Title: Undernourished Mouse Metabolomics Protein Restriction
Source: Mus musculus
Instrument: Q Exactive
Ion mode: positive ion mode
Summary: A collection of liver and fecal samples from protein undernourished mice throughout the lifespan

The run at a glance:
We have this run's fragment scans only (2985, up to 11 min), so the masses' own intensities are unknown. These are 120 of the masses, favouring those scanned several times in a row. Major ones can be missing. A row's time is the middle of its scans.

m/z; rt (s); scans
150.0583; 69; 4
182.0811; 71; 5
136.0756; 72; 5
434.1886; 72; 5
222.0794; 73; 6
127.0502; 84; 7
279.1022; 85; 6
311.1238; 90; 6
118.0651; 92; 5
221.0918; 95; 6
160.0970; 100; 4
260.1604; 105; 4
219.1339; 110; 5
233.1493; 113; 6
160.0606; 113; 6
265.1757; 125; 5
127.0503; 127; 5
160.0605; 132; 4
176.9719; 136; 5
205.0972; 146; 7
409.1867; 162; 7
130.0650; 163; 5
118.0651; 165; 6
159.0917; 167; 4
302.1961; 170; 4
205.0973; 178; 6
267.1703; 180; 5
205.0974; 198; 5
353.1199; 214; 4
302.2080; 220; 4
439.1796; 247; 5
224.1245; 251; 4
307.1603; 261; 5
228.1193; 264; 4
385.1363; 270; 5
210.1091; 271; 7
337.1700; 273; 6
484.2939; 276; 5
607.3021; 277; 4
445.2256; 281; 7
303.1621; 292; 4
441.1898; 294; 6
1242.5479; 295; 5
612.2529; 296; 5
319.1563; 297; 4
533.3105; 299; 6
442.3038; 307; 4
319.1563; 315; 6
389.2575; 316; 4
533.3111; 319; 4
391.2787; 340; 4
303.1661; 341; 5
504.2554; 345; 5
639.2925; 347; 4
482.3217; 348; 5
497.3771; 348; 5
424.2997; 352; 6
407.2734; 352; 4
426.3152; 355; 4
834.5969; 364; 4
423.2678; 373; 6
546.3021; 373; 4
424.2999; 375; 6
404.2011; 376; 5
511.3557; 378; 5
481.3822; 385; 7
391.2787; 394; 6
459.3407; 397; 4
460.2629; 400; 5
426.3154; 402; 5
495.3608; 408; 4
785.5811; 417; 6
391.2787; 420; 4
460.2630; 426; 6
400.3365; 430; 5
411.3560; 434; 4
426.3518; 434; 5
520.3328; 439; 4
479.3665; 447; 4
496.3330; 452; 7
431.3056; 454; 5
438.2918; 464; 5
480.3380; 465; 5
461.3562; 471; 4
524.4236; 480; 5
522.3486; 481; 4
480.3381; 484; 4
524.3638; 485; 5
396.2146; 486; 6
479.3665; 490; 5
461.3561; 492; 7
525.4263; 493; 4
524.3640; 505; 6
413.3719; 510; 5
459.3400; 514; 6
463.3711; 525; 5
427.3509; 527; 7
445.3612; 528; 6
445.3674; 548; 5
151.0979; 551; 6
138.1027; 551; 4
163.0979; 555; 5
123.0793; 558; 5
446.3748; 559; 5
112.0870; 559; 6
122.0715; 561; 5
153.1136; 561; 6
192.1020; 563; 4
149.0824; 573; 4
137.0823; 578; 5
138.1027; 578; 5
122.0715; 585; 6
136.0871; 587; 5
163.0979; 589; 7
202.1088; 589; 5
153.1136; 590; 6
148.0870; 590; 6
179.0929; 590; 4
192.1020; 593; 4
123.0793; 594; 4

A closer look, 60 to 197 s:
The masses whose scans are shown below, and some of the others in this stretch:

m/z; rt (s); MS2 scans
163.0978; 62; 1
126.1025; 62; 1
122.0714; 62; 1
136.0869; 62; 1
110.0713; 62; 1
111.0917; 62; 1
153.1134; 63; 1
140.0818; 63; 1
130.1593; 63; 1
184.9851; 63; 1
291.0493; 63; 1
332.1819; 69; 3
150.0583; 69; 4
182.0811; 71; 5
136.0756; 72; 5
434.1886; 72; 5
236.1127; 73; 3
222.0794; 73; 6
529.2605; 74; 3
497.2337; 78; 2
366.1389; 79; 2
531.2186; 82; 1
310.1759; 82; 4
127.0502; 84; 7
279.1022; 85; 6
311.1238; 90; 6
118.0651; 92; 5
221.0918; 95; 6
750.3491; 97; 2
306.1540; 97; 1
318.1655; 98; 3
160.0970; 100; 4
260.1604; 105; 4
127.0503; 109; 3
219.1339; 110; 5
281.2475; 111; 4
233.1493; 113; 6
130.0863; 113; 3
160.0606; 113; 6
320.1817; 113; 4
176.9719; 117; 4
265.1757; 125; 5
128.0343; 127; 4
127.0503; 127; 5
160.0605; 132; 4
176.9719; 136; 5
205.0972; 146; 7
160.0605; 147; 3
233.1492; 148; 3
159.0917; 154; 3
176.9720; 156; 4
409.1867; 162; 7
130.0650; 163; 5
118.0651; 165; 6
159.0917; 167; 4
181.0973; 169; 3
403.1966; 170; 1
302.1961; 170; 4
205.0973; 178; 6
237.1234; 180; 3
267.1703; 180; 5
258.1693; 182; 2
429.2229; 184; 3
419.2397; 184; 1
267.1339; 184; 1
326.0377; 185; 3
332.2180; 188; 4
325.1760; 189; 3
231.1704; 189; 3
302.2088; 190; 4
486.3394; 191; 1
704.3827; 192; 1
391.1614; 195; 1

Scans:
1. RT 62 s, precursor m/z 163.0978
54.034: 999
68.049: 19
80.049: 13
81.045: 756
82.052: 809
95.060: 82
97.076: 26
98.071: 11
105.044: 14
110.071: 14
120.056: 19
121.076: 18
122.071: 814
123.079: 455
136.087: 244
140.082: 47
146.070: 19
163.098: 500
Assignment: Ion formula C8H11N4+; adduct and structure open.
Fragment ions:
  54.034 C3H4N+
  81.045 C4H5N2+ (C4H6N2 lost)
  95.060 C5H7N2+ (C3H4N2 lost)
  122.071 C6H8N3+ (C2H3N lost)
  123.079 C6H9N3+•
  136.087 C7H10N3+ (HCN lost)
  163.098 C8H11N4+ (precursor)

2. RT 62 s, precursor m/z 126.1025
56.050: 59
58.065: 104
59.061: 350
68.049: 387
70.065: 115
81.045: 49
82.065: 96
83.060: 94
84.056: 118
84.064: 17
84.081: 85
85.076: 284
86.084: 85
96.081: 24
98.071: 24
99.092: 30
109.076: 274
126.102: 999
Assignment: Ion formula C6H12N3+; adduct and structure open.
Fragment ions:
  56.050 C3H6N+ (C3H6N2 lost)
  58.065 C3H8N+ (C3H4N2 lost)
  59.061 C2H7N2+ (C4H5N lost)
  68.049 C4H6N+ (C2H6N2 lost)
  70.065 C4H8N+ (C2H4N2 lost)
  81.045 C4H5N2+ (C2H7N lost)
  82.065 C5H8N+ (CH4N2 lost)
  83.060 C4H7N2+ (C2H5N lost)
  84.056 C3H6N3+ (C3H6 lost)
  84.081 C5H10N+ (CH2N2 lost)
  85.076 C4H9N2+ (C2H3N lost)
  98.071 C4H8N3+ (C2H4 lost)
  99.092 C5H11N2+ (HCN lost)
  109.076 C6H9N2+ (NH3 lost)
  126.102 C6H12N3+ (precursor)

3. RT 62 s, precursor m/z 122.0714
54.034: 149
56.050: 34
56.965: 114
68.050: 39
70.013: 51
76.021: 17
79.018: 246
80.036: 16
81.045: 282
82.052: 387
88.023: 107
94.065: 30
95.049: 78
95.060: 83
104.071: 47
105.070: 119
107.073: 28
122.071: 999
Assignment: Ion formula C6H8N3+; adduct and structure open.
Fragment ions:
  54.034 C3H4N+ (C3H4N2 lost)
  56.050 C3H6N+ (C3H2N2 lost)
  68.050 C4H6N+ (C2H2N2 lost)
  81.045 C4H5N2+ (C2H3N lost)
  95.060 C5H7N2+ (HCN lost)
  122.071 C6H8N3+ (precursor)

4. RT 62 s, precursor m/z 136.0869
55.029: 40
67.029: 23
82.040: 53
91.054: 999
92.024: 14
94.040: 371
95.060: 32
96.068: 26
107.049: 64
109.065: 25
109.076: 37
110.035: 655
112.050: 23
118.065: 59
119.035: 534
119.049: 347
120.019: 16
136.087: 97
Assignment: Ion formula C7H10N3+; adduct and structure open. A better scan would help confirm this.

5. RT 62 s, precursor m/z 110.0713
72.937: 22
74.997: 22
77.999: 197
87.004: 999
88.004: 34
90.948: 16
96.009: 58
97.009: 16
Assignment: Ion formula C5H8N3+; adduct and structure open. A better scan would help confirm this. Much of the strong signal is not assigned to this ion.

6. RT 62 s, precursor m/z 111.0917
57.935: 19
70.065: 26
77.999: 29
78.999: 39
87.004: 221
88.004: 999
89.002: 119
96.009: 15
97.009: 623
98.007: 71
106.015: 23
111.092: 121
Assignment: Ion formula C6H11N2+; adduct and structure open. A better scan would help confirm this. Much of the strong signal is not assigned to this ion.

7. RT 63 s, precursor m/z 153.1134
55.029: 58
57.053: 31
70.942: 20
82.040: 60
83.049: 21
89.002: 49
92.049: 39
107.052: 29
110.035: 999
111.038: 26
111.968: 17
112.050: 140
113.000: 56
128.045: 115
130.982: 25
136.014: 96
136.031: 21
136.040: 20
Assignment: Ion formula C7H13N4+; adduct and structure open. A better scan would help confirm this.

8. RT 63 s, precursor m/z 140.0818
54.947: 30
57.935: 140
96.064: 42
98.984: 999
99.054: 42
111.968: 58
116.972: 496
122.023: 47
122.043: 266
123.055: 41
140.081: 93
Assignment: Ion formula C6H10N3O+; adduct and structure open. A better scan would help confirm this. Much of the strong signal is not assigned to this ion.

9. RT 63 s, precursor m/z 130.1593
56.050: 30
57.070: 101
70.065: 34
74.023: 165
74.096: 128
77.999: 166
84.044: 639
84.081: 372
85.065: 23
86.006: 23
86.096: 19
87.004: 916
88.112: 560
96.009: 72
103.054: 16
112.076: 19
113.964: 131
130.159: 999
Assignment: Ion formula C8H20N+; adduct and structure open. Much of the strong signal is not assigned to this ion.

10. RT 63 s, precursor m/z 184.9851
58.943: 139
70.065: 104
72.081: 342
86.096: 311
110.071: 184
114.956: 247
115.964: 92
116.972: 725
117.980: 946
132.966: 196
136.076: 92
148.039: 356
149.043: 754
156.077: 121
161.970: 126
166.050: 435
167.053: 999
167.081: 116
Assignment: Reads as siloxane background ion.

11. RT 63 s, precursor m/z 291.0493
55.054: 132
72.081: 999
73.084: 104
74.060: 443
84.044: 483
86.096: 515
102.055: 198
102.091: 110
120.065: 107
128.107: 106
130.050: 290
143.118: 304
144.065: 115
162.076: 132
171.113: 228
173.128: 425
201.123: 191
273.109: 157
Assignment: Fragments with one fitting formula: 162.076 C6H12NO4+, 144.065 C6H10NO3+, 130.050 C5H8NO3+, 120.065 C4H10NO3+, 102.055 C4H8NO2+, 86.096 C5H12N+, 84.044 C4H6NO+, 74.060 C3H8NO+, 72.081 C4H10N+, 55.054 C4H7+. Commonly read as 86.096 (leucine or isoleucine immonium), 84.044 (glutamate or glutamine fragment), though other structures fit. Formula: undetermined. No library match.

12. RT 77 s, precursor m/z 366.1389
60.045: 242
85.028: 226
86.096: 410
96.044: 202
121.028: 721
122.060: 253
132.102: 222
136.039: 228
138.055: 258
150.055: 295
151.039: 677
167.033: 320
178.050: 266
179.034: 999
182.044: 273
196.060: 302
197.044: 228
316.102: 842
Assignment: Tentatively N-acetyl-9-O-acetyl-2-O-methyl-alpha-neuraminic acid, COC1(C(=O)O)CC(O)C(NC(C)=O)C(C(O)C(O)COC(C)=O)O1 or a related isomer (C14H23NO10, [M+H]+). Class: Organooxygen compounds.
Fragment ions:
  60.045 C2H6NO+
  85.028 C4H5O2+
  86.096 C5H12N+
  96.044 C5H6NO+
  121.028 C7H5O2+
  122.060 C7H8NO+
  132.102 C6H14NO2+
  136.039 C7H6NO2+
  138.055 C7H8NO2+
  150.055 C8H8NO2+
  151.039 C8H7O3+
  167.033 C8H7O4+
  178.050 C9H8NO3+
  179.034 C9H7O4+
  182.044 C8H8NO4+
  196.060 C9H10NO4+
  197.044 C9H9O5+
  316.102 C13H18NO8+
Ranked candidates for C14H23NO10 [M+H]+:
  39% N-acetyl-9-O-acetyl-2-O-methyl-alpha-neuraminic acid, COC1(C(=O)O)CC(O)C(NC(C)=O)C(C(O)C(O)COC(C)=O)O1
  6% COC(COC(C)=O)C(O)C1OC(O)(C(=O)O)CC(O)C1NC(C)=O
  4% COC1(C(=O)O)CC(OC(C)=O)C(NC(C)=O)C(C(O)C(O)CO)O1
  3% COC(CO)C(O)C1OC(O)(C(=O)O)CC(OC(C)=O)C1NC(C)=O
  3% COC(C(O)C(C)=O)C(O)C1OC(O)(C(=O)O)CC(O)C1NC(C)=O
  45% not listed

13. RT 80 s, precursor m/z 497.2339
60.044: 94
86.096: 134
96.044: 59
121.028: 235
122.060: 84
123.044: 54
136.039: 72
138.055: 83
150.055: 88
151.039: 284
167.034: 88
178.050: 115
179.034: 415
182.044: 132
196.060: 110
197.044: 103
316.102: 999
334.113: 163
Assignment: Fragments with one fitting formula: 138.055 C7H8NO2+, 122.060 C7H8NO+, 96.044 C5H6NO+, 86.096 C5H12N+, 60.044 C2H6NO+. Formula: undetermined. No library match.

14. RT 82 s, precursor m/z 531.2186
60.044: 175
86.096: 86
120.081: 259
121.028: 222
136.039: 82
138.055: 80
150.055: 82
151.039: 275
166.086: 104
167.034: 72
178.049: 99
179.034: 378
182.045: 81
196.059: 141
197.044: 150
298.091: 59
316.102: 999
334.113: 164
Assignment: Formula candidates: C23H35N2O12+, score 0.79. Under C23H35N2O12+: peaks explained: 334.113 C13H20NO9+, 316.102 C13H18NO8+, 298.091 C13H16NO7+, 197.044 C9H9O5+, 196.059 C9H10NO4+, 182.045 C8H8NO4+, 179.034 C9H7O4+, 178.049 C9H8NO3+, 167.034 C8H7O4+, 166.086 C9H12NO2+, 151.039 C8H7O3+, 150.055 C8H8NO2+, 138.055 C7H8NO2+, 136.039 C7H6NO2+, 121.028 C7H5O2+, 120.081 C8H10N+, 86.096 C5H12N+, 60.044 C2H6NO+. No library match.

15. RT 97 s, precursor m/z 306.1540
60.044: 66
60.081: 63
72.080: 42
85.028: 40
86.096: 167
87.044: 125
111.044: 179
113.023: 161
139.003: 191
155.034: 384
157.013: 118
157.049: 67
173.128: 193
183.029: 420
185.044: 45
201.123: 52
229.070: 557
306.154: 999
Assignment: Ion formula probably C13H24NO7+.
Fragment ions:
  60.044 C2H6NO+
  60.081 C3H10N+
  72.080 C4H10N+
  85.028 C4H5O2+
  86.096 C5H12N+
  87.044 C4H7O2+
  111.044 C6H7O2+
  113.023 C5H5O3+
  155.034 C7H7O4+
  157.013 C6H5O5+
  157.049 C7H9O4+
  229.070 C10H13O6+
  306.154 C13H24NO7+ (precursor)

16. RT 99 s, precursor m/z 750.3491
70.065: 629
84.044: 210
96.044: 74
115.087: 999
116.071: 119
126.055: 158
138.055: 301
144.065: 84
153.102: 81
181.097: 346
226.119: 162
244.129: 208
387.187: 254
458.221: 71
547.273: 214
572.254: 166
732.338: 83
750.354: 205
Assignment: Fragments with one fitting formula: 153.102 C8H13N2O+, 144.065 C6H10NO3+, 138.055 C7H8NO2+, 126.055 C6H8NO2+, 116.071 C5H10NO2+, 115.087 C5H11N2O+, 96.044 C5H6NO+, 84.044 C4H6NO+, 70.065 C4H8N+. Commonly read as 84.044 (glutamate or glutamine fragment), 70.065 (proline immonium), though other structures fit. Formula candidates: C29H56N3O19+, score 0.09. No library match.

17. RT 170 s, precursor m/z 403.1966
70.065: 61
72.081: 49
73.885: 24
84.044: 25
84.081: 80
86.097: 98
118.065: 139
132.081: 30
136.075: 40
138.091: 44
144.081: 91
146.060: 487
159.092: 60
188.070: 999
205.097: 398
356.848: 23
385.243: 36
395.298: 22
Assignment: Fragments with one fitting formula: 159.092 C10H11N2+, 144.081 C10H10N+, 118.065 C8H8N+, 86.097 C5H12N+, 84.081 C5H10N+, 70.065 C4H8N+. Formula: undetermined. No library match.

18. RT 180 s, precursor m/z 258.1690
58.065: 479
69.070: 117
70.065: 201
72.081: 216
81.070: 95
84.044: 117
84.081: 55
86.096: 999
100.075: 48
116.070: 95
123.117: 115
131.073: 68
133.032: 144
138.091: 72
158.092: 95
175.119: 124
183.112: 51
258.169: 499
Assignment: Ion formula probably C13H24NO4+. A better scan would help confirm this.
Fragment ions:
  58.065 C3H8N+
  69.070 C5H9+
  70.065 C4H8N+
  72.081 C4H10N+
  81.070 C6H9+
  84.044 C4H6NO+
  84.081 C5H10N+
  86.096 C5H12N+
  100.075 C5H10NO+
  116.070 C5H10NO2+
  123.117 C9H15+
  138.091 C8H12NO+
  258.169 C13H24NO4+ (precursor)
Ranked candidates for C13H23NO4 [M+H]+:
  21% 4-oxo-4-(2,2,6,6-tetramethylpiperidin-4-yl)oxybutanoic acid, CC1(C)CC(OC(=O)CCC(=O)O)CC(C)(C)N1
  4% COC(=O)CC(=O)OC1CC(C)(C)NC(C)(C)C1
  75% not listed

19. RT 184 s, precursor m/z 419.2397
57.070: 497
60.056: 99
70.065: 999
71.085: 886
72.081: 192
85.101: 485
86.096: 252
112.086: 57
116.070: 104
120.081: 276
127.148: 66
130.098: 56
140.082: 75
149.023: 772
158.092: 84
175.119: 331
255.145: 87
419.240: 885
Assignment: Ion formula probably C20H31N6O4+. Another ion of the same compound would help confirm this.
Fragment ions:
  57.070 C4H9+
  70.065 C4H8N+
  71.085 C5H11+
  72.081 C4H10N+
  85.101 C6H13+
  86.096 C5H12N+
  112.086 C5H10N3+
  116.070 C5H10NO2+
  120.081 C8H10N+
  127.148 C9H19+
  130.098 C5H12N3O+
  140.082 C6H10N3O+
  149.023 C8H5O3+
  158.092 C6H12N3O2+
  175.119 C6H15N4O2+
  255.145 C11H19N4O3+
  419.240 C20H31N6O4+ (precursor)

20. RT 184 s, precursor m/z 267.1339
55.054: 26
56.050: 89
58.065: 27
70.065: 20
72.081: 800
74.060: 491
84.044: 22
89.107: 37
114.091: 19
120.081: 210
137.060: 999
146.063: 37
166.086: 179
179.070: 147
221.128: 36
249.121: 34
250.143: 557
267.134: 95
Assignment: Ion formula probably C13H19N2O4+.
Fragment ions:
  56.050 C3H6N+
  72.081 C4H10N+
  74.060 C3H8NO+
  120.081 C8H10N+
  137.060 C8H9O2+
  166.086 C9H12NO2+
  179.070 C10H11O3+ (C3H8N2O lost)
  267.134 C13H19N2O4+ (precursor)

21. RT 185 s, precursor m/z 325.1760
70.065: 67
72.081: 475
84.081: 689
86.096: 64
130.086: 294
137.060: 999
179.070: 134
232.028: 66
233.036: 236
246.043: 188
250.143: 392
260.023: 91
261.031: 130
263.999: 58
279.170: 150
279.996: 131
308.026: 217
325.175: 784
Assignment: Likely formula C16H24N2O5 ([M+H]+, ion C16H25N2O5+).
Fragment ions:
  70.065 C4H8N+
  72.081 C4H10N+
  84.081 C5H10N+
  86.096 C5H12N+
  130.086 C6H12NO2+
  137.060 C8H9O2+
  179.070 C10H11O3+
  250.143 C14H20NO3+ (C2H5NO2 lost)
  279.170 C15H23N2O3+ (CH2O2 lost)
  325.175 C16H25N2O5+ (precursor)

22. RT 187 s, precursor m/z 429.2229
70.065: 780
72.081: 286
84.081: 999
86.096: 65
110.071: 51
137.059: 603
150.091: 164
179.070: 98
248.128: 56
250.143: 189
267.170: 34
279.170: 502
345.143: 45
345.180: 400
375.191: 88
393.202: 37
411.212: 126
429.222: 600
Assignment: Likely formula C20H32N2O8 ([M+H]+, ion C20H33N2O8+). Class: Phenols. A better scan would help confirm this.
Fragment ions:
  70.065 C4H8N+
  72.081 C4H10N+
  84.081 C5H10N+
  86.096 C5H12N+
  137.059 C8H9O2+
  150.091 C9H12NO+
  179.070 C10H11O3+
  248.128 C14H18NO3+
  250.143 C14H20NO3+
  279.170 C15H23N2O3+
  345.143 C18H21N2O5+
  345.180 C19H25N2O4+
  375.191 C20H27N2O5+ (3 H2O lost)
  411.212 C20H31N2O7+ (H2O lost)
  429.222 C20H33N2O8+ (precursor)
Ranked candidates for C20H32N2O8 [M+H]+:
  18% COc1cc(CCC(=O)NCCCCNCC(=O)C(O)C(O)C(O)CO)ccc1O (in silico)
  82% not listed

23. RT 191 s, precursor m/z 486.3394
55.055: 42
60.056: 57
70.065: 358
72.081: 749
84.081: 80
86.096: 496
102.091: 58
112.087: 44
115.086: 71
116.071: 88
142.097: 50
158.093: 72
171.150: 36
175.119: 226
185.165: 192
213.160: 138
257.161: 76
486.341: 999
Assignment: Likely formula C22H43N7O5 ([M+H]+, ion C22H44N7O5+). Class: Polypeptides.
Fragment ions:
  55.055 C4H7+
  70.065 C4H8N+
  72.081 C4H10N+
  84.081 C5H10N+
  86.096 C5H12N+
  102.091 C5H12NO+
  112.087 C5H10N3+
  115.086 C5H11N2O+
  116.071 C5H10NO2+
  142.097 C6H12N3O+
  158.093 C6H12N3O2+
  171.150 C9H19N2O+
  175.119 C6H15N4O2+
  185.165 C10H21N2O+
  213.160 C11H21N2O2+
  257.161 C11H21N4O3+
  486.341 C22H44N7O5+ (precursor)

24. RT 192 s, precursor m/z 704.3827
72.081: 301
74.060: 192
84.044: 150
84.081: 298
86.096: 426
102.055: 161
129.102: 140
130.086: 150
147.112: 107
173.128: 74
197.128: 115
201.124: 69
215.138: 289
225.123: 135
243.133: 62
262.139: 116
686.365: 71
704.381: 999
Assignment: Likely formula C15H25N3O6 ([2M+NH4]+, ion C30H54N7O12+). Another ion of the same compound would help confirm this.
Fragment ions:
  72.081 C4H10N+
  74.060 C3H8NO+
  84.044 C4H6NO+
  84.081 C5H10N+
  86.096 C5H12N+
  102.055 C4H8NO2+
  129.102 C6H13N2O+
  130.086 C6H12NO2+
  147.112 C6H15N2O2+
  173.128 C8H17N2O2+
  197.128 C10H17N2O2+
  201.124 C9H17N2O3+
  215.138 C10H19N2O3+
  225.123 C11H17N2O3+
  243.133 C9H17N5O3+•
  262.139 C10H20N3O5+
  704.381 C30H54N7O12+ (precursor)

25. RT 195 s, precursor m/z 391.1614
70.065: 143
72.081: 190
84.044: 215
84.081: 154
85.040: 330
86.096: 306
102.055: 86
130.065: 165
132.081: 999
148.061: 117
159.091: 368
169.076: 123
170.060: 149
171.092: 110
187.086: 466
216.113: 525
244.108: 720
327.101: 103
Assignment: Likely NCC(=O)NC(Cc1c[nH]c2ccccc12)C(=O)NC(CCC(=O)O)C(=O)O or a close isomer (C18H22N4O6, [M+H]+).
Fragment ions:
  70.065 C4H8N+
  72.081 C4H10N+
  84.044 C4H6NO+
  84.081 C5H10N+
  85.040 C3H5N2O+
  86.096 C5H12N+
  102.055 C4H8NO2+
  130.065 C9H8N+
  132.081 C9H10N+
  148.061 C5H10NO4+
  159.091 C10H11N2+
  169.076 C11H9N2+
  170.060 C11H8NO+
  171.092 C11H11N2+
  187.086 C11H11N2O+
  216.113 C12H14N3O+
  244.108 C13H14N3O2+

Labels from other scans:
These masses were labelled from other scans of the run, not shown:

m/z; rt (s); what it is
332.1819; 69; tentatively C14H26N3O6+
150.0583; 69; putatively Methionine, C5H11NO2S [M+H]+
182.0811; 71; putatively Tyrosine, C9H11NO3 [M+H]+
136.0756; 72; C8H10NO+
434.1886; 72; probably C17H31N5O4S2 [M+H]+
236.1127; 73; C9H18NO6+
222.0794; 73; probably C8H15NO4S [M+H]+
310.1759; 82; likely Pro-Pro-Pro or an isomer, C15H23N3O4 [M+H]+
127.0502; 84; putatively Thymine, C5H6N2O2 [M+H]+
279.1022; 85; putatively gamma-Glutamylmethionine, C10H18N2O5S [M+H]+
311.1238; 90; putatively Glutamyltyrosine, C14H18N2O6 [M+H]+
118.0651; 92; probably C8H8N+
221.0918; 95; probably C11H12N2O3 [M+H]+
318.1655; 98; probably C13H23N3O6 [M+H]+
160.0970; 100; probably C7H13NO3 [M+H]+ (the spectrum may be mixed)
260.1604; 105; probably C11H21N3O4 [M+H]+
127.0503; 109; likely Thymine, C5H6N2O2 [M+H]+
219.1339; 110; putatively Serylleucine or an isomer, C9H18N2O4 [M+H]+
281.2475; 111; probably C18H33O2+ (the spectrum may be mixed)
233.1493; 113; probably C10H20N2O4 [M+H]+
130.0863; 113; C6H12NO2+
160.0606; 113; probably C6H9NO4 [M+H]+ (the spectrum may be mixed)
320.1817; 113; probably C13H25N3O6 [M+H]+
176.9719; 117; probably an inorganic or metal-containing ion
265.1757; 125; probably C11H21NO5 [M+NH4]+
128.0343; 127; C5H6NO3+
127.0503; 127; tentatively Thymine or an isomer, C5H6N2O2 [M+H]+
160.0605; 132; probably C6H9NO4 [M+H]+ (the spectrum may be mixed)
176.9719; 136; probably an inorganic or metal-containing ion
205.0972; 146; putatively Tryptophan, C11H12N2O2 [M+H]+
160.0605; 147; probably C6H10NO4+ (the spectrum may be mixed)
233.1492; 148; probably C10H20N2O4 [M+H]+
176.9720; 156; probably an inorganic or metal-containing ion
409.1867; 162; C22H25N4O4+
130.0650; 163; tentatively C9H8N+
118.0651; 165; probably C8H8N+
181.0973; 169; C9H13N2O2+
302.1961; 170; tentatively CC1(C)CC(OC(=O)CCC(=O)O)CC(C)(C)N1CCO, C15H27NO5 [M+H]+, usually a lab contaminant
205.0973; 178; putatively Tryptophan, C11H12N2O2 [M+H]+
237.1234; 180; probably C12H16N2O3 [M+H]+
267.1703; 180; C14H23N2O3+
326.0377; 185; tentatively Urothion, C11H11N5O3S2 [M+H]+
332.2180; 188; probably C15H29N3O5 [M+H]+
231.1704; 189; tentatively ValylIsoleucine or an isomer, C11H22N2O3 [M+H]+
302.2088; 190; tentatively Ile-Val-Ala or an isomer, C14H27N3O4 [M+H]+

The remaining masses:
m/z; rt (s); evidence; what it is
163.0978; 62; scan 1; C8H11N4+
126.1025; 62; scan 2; C6H12N3+
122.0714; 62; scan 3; C6H8N3+
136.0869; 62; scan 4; probably C7H10N3+
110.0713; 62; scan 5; probably C5H8N3+ (the spectrum may be mixed)
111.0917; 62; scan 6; probably C6H11N2+ (the spectrum may be mixed)
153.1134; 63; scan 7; probably C7H13N4+
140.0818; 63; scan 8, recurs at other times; probably C6H10N3O+ (the spectrum may be mixed) (perhaps background, or a peak's tail)
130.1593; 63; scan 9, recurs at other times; probably C8H20N+ (the spectrum may be mixed) (perhaps background, or a peak's tail)
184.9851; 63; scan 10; probably a siloxane background ion
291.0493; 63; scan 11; no label
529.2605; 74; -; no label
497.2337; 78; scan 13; no label
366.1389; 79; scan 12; tentatively N-acetyl-9-O-acetyl-2-O-methyl-alpha-neuraminic acid or an isomer, C14H23NO10 [M+H]+
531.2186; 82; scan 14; no label
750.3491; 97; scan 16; no label
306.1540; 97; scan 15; tentatively C13H24NO7+
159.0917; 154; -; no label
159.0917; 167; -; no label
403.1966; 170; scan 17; no label
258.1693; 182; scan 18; tentatively C13H24NO4+
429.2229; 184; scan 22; probably C20H32N2O8 [M+H]+
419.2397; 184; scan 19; tentatively C20H31N6O4+
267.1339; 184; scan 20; tentatively C13H19N2O4+
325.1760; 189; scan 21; probably C16H24N2O5 [M+H]+
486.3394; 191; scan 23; probably C22H43N7O5 [M+H]+
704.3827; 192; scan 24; probably C15H25N3O6 [2M+NH4]+
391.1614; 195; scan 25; likely NCC(=O)NC(Cc1c[nH]c2ccccc12)C(=O)NC(CCC(=O)O)C(=O)O or an isomer, C18H22N4O6 [M+H]+